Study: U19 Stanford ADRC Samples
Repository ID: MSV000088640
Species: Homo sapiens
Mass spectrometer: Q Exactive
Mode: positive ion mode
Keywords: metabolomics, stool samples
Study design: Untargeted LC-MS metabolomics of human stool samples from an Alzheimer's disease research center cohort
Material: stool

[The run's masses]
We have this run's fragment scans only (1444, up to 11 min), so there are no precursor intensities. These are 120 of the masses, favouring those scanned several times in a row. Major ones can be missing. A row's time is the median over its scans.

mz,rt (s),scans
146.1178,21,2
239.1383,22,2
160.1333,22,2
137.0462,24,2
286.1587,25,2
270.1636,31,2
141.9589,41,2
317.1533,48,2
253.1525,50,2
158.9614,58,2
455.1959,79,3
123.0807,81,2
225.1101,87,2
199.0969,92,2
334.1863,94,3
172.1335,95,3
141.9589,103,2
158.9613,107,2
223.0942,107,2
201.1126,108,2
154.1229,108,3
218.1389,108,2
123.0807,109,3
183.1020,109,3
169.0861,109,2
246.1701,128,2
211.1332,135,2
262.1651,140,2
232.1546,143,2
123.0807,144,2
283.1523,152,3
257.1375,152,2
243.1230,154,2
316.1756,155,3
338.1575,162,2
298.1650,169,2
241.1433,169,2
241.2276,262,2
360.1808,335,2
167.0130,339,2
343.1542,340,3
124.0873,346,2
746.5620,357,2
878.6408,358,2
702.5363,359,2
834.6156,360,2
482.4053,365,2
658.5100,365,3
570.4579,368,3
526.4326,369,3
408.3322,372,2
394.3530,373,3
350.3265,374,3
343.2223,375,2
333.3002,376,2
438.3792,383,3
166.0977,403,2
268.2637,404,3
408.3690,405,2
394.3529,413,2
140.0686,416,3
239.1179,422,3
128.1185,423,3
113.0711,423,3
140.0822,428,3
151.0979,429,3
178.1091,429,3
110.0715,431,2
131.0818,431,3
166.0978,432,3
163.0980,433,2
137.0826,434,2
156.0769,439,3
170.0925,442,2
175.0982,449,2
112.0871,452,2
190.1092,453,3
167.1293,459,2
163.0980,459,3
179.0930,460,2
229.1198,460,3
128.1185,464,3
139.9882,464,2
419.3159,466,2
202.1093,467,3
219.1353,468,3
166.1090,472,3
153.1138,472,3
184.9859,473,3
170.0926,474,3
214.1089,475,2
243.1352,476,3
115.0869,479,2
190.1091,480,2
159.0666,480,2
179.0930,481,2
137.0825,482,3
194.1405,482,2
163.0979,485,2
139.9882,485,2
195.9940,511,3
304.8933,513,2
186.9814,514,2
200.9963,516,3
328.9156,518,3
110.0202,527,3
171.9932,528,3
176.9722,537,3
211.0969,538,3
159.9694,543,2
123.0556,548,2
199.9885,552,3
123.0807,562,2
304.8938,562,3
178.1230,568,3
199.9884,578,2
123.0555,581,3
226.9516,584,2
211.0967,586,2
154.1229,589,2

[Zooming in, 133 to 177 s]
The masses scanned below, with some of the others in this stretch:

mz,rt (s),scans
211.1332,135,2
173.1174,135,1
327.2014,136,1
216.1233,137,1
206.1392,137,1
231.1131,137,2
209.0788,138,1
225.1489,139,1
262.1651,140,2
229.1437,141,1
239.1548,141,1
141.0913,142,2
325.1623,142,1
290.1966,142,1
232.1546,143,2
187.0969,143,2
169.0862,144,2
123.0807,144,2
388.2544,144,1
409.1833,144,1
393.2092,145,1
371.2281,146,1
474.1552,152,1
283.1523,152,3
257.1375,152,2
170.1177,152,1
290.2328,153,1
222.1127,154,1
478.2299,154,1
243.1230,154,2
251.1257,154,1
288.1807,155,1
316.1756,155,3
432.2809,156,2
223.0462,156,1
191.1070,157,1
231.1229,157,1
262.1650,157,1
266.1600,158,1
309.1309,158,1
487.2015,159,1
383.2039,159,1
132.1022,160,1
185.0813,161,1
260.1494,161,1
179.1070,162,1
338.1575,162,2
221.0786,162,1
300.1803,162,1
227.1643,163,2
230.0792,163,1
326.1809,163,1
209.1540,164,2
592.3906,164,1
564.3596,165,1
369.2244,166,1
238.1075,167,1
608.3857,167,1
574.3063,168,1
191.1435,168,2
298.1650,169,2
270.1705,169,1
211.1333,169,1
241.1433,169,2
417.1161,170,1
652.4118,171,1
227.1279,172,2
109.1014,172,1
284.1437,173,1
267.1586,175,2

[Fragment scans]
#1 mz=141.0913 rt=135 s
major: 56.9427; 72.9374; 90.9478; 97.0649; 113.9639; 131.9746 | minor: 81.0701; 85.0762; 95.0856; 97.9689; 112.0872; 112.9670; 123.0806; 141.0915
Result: Ion formula C8H13O2+; adduct and structure open. Much of the strong signal is not assigned to this ion.

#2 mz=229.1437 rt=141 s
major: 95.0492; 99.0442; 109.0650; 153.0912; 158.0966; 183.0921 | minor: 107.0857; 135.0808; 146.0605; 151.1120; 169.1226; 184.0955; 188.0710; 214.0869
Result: C12H21O4+; most likely C12H20O4 as [M+H]+. No structure assigned.

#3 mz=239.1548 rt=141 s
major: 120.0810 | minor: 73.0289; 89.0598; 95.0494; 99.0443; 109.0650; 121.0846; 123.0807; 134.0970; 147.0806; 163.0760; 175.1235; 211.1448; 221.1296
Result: Ion formula probably C16H19N2+.
Peaks:
  175.1235 C11H15N2+
  134.0970 C9H12N+
  120.0810 C8H10N+

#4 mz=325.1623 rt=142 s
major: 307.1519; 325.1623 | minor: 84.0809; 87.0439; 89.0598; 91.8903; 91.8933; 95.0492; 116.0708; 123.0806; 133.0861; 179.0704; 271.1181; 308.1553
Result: Losses from the precursor: H2O to 307.1519. By mass alone: 133.0861 C6H13O3+, 123.0806 C8H11O+, 116.0708 C5H10NO2+, 95.0492 C6H7O+, 89.0598 C4H9O2+, 87.0439 C4H7O2+, 84.0809 C5H10N+. Formula: undetermined. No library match.

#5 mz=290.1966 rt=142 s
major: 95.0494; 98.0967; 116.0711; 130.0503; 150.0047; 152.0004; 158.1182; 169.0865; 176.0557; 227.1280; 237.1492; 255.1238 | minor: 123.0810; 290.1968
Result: Ion formula probably C14H28NO5+.
Peaks:
  290.1968 C14H28NO5+ (precursor)
  237.1492 C14H21O3+
  227.1280 C12H19O4+
  176.0557 C6H10NO5+
  158.1182 C8H16NO2+
  130.0503 C5H8NO3+
  123.0810 C8H11O+
  116.0711 C5H10NO2+
  98.0967 C6H12N+
  95.0494 C6H7O+

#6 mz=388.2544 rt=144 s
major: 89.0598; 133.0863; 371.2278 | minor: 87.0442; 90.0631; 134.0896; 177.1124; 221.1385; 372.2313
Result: Best structure, with high confidence: Octaethylene glycol, OCCOCCOCCOCCOCCOCCOCCOCCO (C16H34O9, [M+NH4]+). Class: Organooxygen compounds.
Peaks:
  371.2278 C16H35O9+
  177.1124 C8H17O4+ from *CCOCCOCCOCCO
  133.0863 C6H13O3+ from *CCOCCOCCO
  89.0598 C4H9O2+ from *CCOCCO
Candidates for C16H34O9 [M+NH4]+, with the chance of each:
  0.90 Octaethylene glycol, OCCOCCOCCOCCOCCOCCOCCOCCO
  0.10 other

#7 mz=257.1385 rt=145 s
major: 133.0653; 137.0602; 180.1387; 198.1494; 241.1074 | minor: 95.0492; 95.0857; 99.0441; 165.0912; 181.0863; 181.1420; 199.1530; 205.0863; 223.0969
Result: Ion formula C13H21O5+; adduct and structure open. A better scan would help confirm this. Much of the strong signal is not assigned to this ion.

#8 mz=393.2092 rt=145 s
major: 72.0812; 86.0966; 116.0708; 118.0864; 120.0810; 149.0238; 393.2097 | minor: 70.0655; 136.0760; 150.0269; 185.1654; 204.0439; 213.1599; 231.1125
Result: Elutes with scan 6, and the two masses fit one molecule, C16H34O9, as [M+NH4]+ there and [M+Na]+ here. From this scan alone: By mass alone: 136.0760 C8H10NO+, 120.0810 C8H10N+, 118.0864 C5H12NO2+, 116.0708 C5H10NO2+, 86.0966 C5H12N+, 72.0812 C4H10N+, 70.0655 C4H8N+. Often a marker: 136.0760 (tyrosine immonium), 120.0810 (phenylalanine immonium), 86.0966 (leucine or isoleucine immonium); isomers are possible. Formula: undetermined. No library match.

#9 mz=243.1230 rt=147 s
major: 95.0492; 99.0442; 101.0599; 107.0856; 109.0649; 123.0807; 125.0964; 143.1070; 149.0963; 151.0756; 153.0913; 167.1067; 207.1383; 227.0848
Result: C12H19O5+; most likely C12H18O5 as [M+H]+. No structure assigned.
Peaks:
  167.1067 C10H15O2+
  153.0913 C9H13O2+
  151.0756 C9H11O2+
  149.0963 C10H13O+
  143.1070 C8H15O2+
  125.0964 C8H13O+
  123.0807 C8H11O+
  109.0649 C7H9O+
  107.0856 C8H11+
  101.0599 C5H9O2+
  99.0442 C5H7O2+
  95.0492 C6H7O+

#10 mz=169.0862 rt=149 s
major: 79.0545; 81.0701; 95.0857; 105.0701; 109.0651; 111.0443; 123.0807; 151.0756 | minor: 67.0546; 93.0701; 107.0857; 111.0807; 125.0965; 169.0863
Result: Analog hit: Terrein | CCCC1CC(=O)C(=O)C1=O | [M+H]+ | delta +14.0157 | +CH2. Likely C9H12O3, observed as [M+H]+. The link is tentative.
Peaks:
  169.0863 C9H13O3+ (precursor)
  151.0756 C9H11O2+
  123.0807 C8H11O+
  111.0807 C7H11O+
  111.0443 C6H7O2+
  109.0651 C7H9O+
  107.0857 C8H11+
  105.0701 C8H9+
  95.0857 C7H11+
  93.0701 C7H9+
  81.0701 C6H9+
  79.0545 C6H7+
  67.0546 C5H7+

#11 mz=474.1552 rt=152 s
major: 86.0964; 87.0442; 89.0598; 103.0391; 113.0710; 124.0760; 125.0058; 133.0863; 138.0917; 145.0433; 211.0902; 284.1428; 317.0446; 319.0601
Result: By mass alone: 138.0917 C8H12NO+, 133.0863 C6H13O3+, 124.0760 C7H10NO+, 113.0710 C5H9N2O+, 103.0391 C4H7O3+, 89.0598 C4H9O2+, 87.0442 C4H7O2+, 86.0964 C5H12N+. Often a marker: 133.0863 (polyethylene glycol unit), 89.0598 (polyethylene glycol unit), 86.0964 (leucine or isoleucine immonium); isomers are possible. Candidate ion formulas, none certain: C19H28N3O9S+ 0.13. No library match.

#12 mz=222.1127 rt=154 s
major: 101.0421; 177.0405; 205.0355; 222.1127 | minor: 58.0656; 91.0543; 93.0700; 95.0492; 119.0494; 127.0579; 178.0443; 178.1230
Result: Ion formula probably C12H16NO3+.

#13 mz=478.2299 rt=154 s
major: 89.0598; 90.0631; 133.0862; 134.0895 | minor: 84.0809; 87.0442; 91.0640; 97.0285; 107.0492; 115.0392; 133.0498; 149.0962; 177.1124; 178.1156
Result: [M+NH4]+ of C21H32O11; a weak lead is CC(CCc1ccc(O)cc1)OC1OC(COC2OCC(O)(CO)C2O)C(O)C(O)C1O or something close to it.
Peaks:
  177.1124 C8H17O4+
  133.0862 C6H13O3+
  133.0498 C5H9O4+
  115.0392 C5H7O3+
  107.0492 C7H7O+
  97.0285 C5H5O2+
  89.0598 C4H9O2+
  87.0442 C4H7O2+
Candidates for C21H32O11 [M+NH4]+, with the chance of each:
  0.21 CC(CCc1ccc(O)cc1)OC1OC(COC2OCC(O)(CO)C2O)C(O)C(O)C1O
  0.79 other

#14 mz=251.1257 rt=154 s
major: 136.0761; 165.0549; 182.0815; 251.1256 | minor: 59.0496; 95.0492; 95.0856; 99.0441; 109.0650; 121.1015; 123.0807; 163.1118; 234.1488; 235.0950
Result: Ion formula probably C12H20NaO4+. A better scan would help confirm this.

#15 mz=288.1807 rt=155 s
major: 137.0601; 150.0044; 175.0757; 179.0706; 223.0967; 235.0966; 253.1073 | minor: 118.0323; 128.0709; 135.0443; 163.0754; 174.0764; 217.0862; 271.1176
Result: Ion formula C14H26NO5+; adduct and structure open. A better scan would help confirm this. Much of the strong signal is not assigned to this ion.

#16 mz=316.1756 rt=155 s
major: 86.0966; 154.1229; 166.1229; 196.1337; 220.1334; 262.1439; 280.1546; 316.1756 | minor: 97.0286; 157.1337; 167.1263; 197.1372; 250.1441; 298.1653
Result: C15H26NO6+; most likely C15H25NO6 as [M+H]+. No structure assigned.
Peaks:
  316.1756 C15H26NO6+ (precursor)
  298.1653 C15H24NO5+
  280.1546 C15H22NO4+
  262.1439 C15H20NO3+
  250.1441 C14H20NO3+
  220.1334 C13H18NO2+
  196.1337 C11H18NO2+
  166.1229 C10H16NO+
  154.1229 C9H16NO+
  97.0286 C5H5O2+
  86.0966 C5H12N+

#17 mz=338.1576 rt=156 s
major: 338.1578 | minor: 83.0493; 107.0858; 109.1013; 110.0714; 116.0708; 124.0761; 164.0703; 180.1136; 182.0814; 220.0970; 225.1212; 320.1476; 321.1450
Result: C15H25NNaO6+; most likely C15H25NO6 as [M+Na]+. No structure assigned. A better scan would help confirm this.
Peaks:
  338.1578 C15H25NNaO6+ (precursor)
  320.1476 C15H23NNaO5+
  220.0970 C12H14NO3+
  182.0814 C9H12NO3+
  164.0703 C9H10NO2+
  124.0761 C7H10NO+
  116.0708 C5H10NO2+
  109.1013 C8H13+
  107.0858 C8H11+
  83.0493 C5H7O+

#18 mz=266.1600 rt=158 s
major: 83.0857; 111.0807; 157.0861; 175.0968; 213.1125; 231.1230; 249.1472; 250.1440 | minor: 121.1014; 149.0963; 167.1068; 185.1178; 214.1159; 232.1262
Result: Tentatively the lipid MG 8:1;O2 (C11H20O6, [M+NH4]+).
Peaks:
  231.1230 C11H19O5+
  213.1125 C11H17O4+
  185.1178 C10H17O3+
  175.0968 C8H15O4+
  167.1068 C10H15O2+
  157.0861 C8H13O3+
  149.0963 C10H13O+
  121.1014 C9H13+
  111.0807 C7H11O+
  83.0857 C6H11+

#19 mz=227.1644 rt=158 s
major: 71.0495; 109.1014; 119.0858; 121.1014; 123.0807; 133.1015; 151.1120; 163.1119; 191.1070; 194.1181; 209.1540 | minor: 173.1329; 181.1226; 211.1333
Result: Ion formula C13H23O3+; adduct and structure open.
Peaks:
  211.1333 C12H19O3+
  209.1540 C13H21O2+
  181.1226 C11H17O2+
  173.1329 C13H17+
  163.1119 C11H15O+
  151.1120 C10H15O+
  133.1015 C10H13+
  123.0807 C8H11O+
  121.1014 C9H13+
  119.0858 C9H11+
  109.1014 C8H13+
  71.0495 C4H7O+

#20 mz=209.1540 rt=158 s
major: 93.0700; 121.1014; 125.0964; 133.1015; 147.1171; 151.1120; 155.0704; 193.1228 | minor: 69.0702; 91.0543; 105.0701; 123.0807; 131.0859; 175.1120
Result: Ion formula C13H21O2+; adduct and structure open.
Peaks:
  193.1228 C12H17O2+
  175.1120 C12H15O+
  151.1120 C10H15O+
  147.1171 C11H15+
  133.1015 C10H13+
  131.0859 C10H11+
  125.0964 C8H13O+
  123.0807 C8H11O+
  121.1014 C9H13+
  105.0701 C8H9+
  93.0700 C7H9+
  91.0543 C7H7+
  69.0702 C5H9+

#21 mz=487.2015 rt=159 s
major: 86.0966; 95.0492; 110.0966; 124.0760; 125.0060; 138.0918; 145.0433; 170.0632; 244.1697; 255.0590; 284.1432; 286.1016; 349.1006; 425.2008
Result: By mass alone: 138.0918 C8H12NO+, 124.0760 C7H10NO+, 110.0966 C7H12N+, 95.0492 C6H7O+, 86.0966 C5H12N+. Often a marker: 86.0966 (leucine or isoleucine immonium); isomers are possible. Candidate ion formulas, none certain: C24H31N4O5S+ 0.36. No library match.

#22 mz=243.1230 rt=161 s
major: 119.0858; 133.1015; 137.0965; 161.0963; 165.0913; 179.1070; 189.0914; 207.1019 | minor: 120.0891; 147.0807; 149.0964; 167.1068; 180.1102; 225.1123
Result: Ion formula C12H19O5+; adduct and structure open.
Peaks:
  225.1123 C12H17O4+
  207.1019 C12H15O3+
  189.0914 C12H13O2+
  179.1070 C11H15O2+
  167.1068 C10H15O2+
  165.0913 C10H13O2+
  161.0963 C11H13O+
  149.0964 C10H13O+
  147.0807 C10H11O+
  137.0965 C9H13O+
  133.1015 C10H13+
  119.0858 C9H11+

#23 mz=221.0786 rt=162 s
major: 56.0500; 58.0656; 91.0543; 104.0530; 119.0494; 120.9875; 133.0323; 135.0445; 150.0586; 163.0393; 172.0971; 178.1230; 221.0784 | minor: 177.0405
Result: Ion formula probably C10H14NaO4+. Another ion of the same compound would help confirm this. Much of the strong signal is not assigned to this ion.

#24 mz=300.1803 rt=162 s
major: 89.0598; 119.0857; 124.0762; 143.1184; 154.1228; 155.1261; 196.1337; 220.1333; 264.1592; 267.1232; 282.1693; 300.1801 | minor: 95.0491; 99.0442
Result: Ion formula probably C15H26NO5+.
Peaks:
  300.1801 C15H26NO5+ (precursor)
  264.1592 C15H22NO3+
  220.1333 C13H18NO2+
  196.1337 C11H18NO2+
  154.1228 C9H16NO+
  124.0762 C7H10NO+
  119.0857 C9H11+
  99.0442 C5H7O2+
  95.0491 C6H7O+
  89.0598 C4H9O2+

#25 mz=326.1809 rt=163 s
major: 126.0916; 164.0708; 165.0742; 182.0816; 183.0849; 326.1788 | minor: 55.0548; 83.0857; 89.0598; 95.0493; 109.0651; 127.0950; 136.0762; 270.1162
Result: By mass alone: 136.0762 C8H10NO+, 126.0916 C7H12NO+, 109.0651 C7H9O+, 95.0493 C6H7O+, 89.0598 C4H9O2+, 83.0857 C6H11+, 55.0548 C4H7+. Candidate ion formulas, none certain: C13H28NO8+ 0.15. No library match.

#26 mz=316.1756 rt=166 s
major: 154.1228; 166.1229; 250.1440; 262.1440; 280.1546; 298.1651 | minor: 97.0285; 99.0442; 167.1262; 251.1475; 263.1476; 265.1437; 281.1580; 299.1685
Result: C15H26NO6+; most likely C15H25NO6 as [M+H]+. No structure assigned.
Peaks:
  298.1651 C15H24NO5+
  280.1546 C15H22NO4+
  262.1440 C15H20NO3+
  250.1440 C14H20NO3+
  166.1229 C10H16NO+
  154.1228 C9H16NO+
  97.0285 C5H5O2+
Candidates for C15H25NO6 [M+H]+, with the chance of each:
  0.15 O=C(CN1CC2(CCCCC2)CC1=O)C(O)C(O)C(O)CO (in silico)
  0.85 other

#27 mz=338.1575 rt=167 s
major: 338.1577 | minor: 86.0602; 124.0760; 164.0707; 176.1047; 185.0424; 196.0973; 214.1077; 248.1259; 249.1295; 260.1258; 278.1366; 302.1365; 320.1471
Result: C15H25NNaO6+; most likely C15H25NO6 as [M+Na]+. No structure assigned.
Peaks:
  338.1577 C15H25NNaO6+ (precursor)
  320.1471 C15H23NNaO5+
  278.1366 C13H21NNaO4+
  260.1258 C13H19NNaO3+
  248.1259 C12H19NNaO3+
  214.1077 C10H16NO4+
  196.0973 C10H14NO3+
  185.0424 C6H10NaO5+
  176.1047 C9H15NNaO+
  164.0707 C9H10NO2+
  124.0760 C7H10NO+
  86.0602 C4H8NO+

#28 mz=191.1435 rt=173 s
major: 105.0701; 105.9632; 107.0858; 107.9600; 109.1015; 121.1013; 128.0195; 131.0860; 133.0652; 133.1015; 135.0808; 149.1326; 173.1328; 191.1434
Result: Ion formula C13H19O+; adduct and structure open.
Peaks:
  191.1434 C13H19O+ (precursor)
  173.1328 C13H17+
  149.1326 C11H17+
  135.0808 C9H11O+
  133.1015 C10H13+
  133.0652 C9H9O+
  131.0860 C10H11+
  121.1013 C9H13+
  109.1015 C8H13+
  107.0858 C8H11+
  105.0701 C8H9+

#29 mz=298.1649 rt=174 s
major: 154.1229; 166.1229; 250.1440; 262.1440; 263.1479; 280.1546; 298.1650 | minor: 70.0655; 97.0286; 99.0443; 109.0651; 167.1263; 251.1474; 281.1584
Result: Ion formula C15H24NO5+; adduct and structure open.
Peaks:
  298.1650 C15H24NO5+ (precursor)
  280.1546 C15H22NO4+
  262.1440 C15H20NO3+
  250.1440 C14H20NO3+
  166.1229 C10H16NO+
  154.1229 C9H16NO+
  109.0651 C7H9O+
  99.0443 C5H7O2+
  97.0286 C5H5O2+
  70.0655 C4H8N+

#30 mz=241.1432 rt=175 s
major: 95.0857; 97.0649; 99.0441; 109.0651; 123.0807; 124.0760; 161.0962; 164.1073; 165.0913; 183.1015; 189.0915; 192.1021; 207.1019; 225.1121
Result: Ion formula C13H21O4+; adduct and structure open.
Peaks:
  225.1121 C12H17O4+
  207.1019 C12H15O3+
  189.0915 C12H13O2+
  183.1015 C10H15O3+
  165.0913 C10H13O2+
  161.0962 C11H13O+
  123.0807 C8H11O+
  109.0651 C7H9O+
  99.0441 C5H7O2+
  97.0649 C6H9O+
  95.0857 C7H11+

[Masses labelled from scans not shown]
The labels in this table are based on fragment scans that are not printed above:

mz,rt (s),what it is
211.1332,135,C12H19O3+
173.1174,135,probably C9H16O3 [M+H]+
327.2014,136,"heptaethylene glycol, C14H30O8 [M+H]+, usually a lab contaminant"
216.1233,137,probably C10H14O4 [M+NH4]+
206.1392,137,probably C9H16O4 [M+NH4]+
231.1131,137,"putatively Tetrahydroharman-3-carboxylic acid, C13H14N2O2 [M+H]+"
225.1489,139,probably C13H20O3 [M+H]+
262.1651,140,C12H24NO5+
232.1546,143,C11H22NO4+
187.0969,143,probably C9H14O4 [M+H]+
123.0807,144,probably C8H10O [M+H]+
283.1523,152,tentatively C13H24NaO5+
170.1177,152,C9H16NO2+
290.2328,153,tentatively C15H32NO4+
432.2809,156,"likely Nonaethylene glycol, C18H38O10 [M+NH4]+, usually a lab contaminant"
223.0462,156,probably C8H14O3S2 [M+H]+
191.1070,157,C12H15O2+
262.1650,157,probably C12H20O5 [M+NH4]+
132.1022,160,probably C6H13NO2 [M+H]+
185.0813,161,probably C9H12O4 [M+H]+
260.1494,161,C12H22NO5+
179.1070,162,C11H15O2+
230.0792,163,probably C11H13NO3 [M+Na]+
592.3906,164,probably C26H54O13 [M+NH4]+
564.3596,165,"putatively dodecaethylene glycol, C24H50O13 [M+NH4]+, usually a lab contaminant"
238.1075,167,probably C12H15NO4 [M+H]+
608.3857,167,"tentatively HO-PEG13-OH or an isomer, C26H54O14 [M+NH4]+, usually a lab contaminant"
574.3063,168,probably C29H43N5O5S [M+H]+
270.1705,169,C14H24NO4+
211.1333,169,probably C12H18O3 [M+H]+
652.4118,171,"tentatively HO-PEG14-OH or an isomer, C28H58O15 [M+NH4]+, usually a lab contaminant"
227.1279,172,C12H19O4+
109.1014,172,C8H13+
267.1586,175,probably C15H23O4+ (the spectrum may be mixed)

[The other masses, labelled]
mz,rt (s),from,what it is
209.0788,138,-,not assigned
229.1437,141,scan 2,probably C12H20O4 [M+H]+
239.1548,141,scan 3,tentatively C16H19N2+
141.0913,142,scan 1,probably C8H13O2+ (the spectrum may be mixed)
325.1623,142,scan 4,not assigned
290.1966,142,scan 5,tentatively C14H28NO5+
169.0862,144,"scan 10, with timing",probably [M+H-H2O]+ of the molecule that gives 187.0969 (C9H14O4)
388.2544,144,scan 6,"Octaethylene glycol, C16H34O9 [M+NH4]+, usually a lab contaminant"
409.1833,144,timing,"probably [M+K]+ of the molecule that gives 388.2544 (Octaethylene glycol), usually a lab contaminant"
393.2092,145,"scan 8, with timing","probably [M+Na]+ of the molecule that gives 388.2544 (Octaethylene glycol), usually a lab contaminant"
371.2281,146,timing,"probably [M+H]+ of the molecule that gives 388.2544 (Octaethylene glycol), usually a lab contaminant"
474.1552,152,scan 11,not assigned
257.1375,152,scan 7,probably C13H21O5+ (the spectrum may be mixed)
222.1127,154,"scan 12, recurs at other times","tentatively C12H16NO3+ (perhaps background, or a peak's tail)"
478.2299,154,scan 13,"tentatively CC(CCc1ccc(O)cc1)OC1OC(COC2OCC(O)(CO)C2O)C(O)C(O)C1O or an isomer, C21H32O11 [M+NH4]+"
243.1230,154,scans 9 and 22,probably C12H18O5 [M+H]+
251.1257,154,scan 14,tentatively C12H20NaO4+
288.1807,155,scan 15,probably C14H26NO5+ (the spectrum may be mixed)
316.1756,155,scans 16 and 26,probably C15H25NO6 [M+H]+
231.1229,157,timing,probably [M+H-H2O]+ of the molecule that gives 266.1600 (tentatively MG 8:1;O2)
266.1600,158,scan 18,"tentatively MG 8:1;O2, C11H20O6 [M+NH4]+"
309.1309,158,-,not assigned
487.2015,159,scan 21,not assigned
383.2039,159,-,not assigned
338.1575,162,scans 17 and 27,probably C15H25NO6 [M+Na]+
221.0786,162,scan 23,tentatively C10H14NaO4+ (the spectrum may be mixed)
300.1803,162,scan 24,tentatively C15H26NO5+
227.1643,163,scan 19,C13H23O3+
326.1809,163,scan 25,not assigned
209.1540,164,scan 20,C13H21O2+
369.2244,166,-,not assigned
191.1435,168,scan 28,C13H19O+
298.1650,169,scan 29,C15H24NO5+
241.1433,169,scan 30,C13H21O4+
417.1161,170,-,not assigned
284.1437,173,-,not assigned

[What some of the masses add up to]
- At 143 s, 2 masses probably come from one molecule, C9H14O4: 187.0969 [M+H]+ and 169.0862 [M+H-H2O]+.
- At 144 s, 4 masses probably come from one molecule, Octaethylene glycol (C16H34O9), usually a lab contaminant: 388.2544 [M+NH4]+, 371.2281 [M+H]+, 393.2092 [M+Na]+ and 409.1833 [M+K]+.
- At 158 s, 2 masses probably come from one molecule, tentatively MG 8:1;O2 (C11H20O6): 266.1600 [M+NH4]+ and 231.1229 [M+H-H2O]+.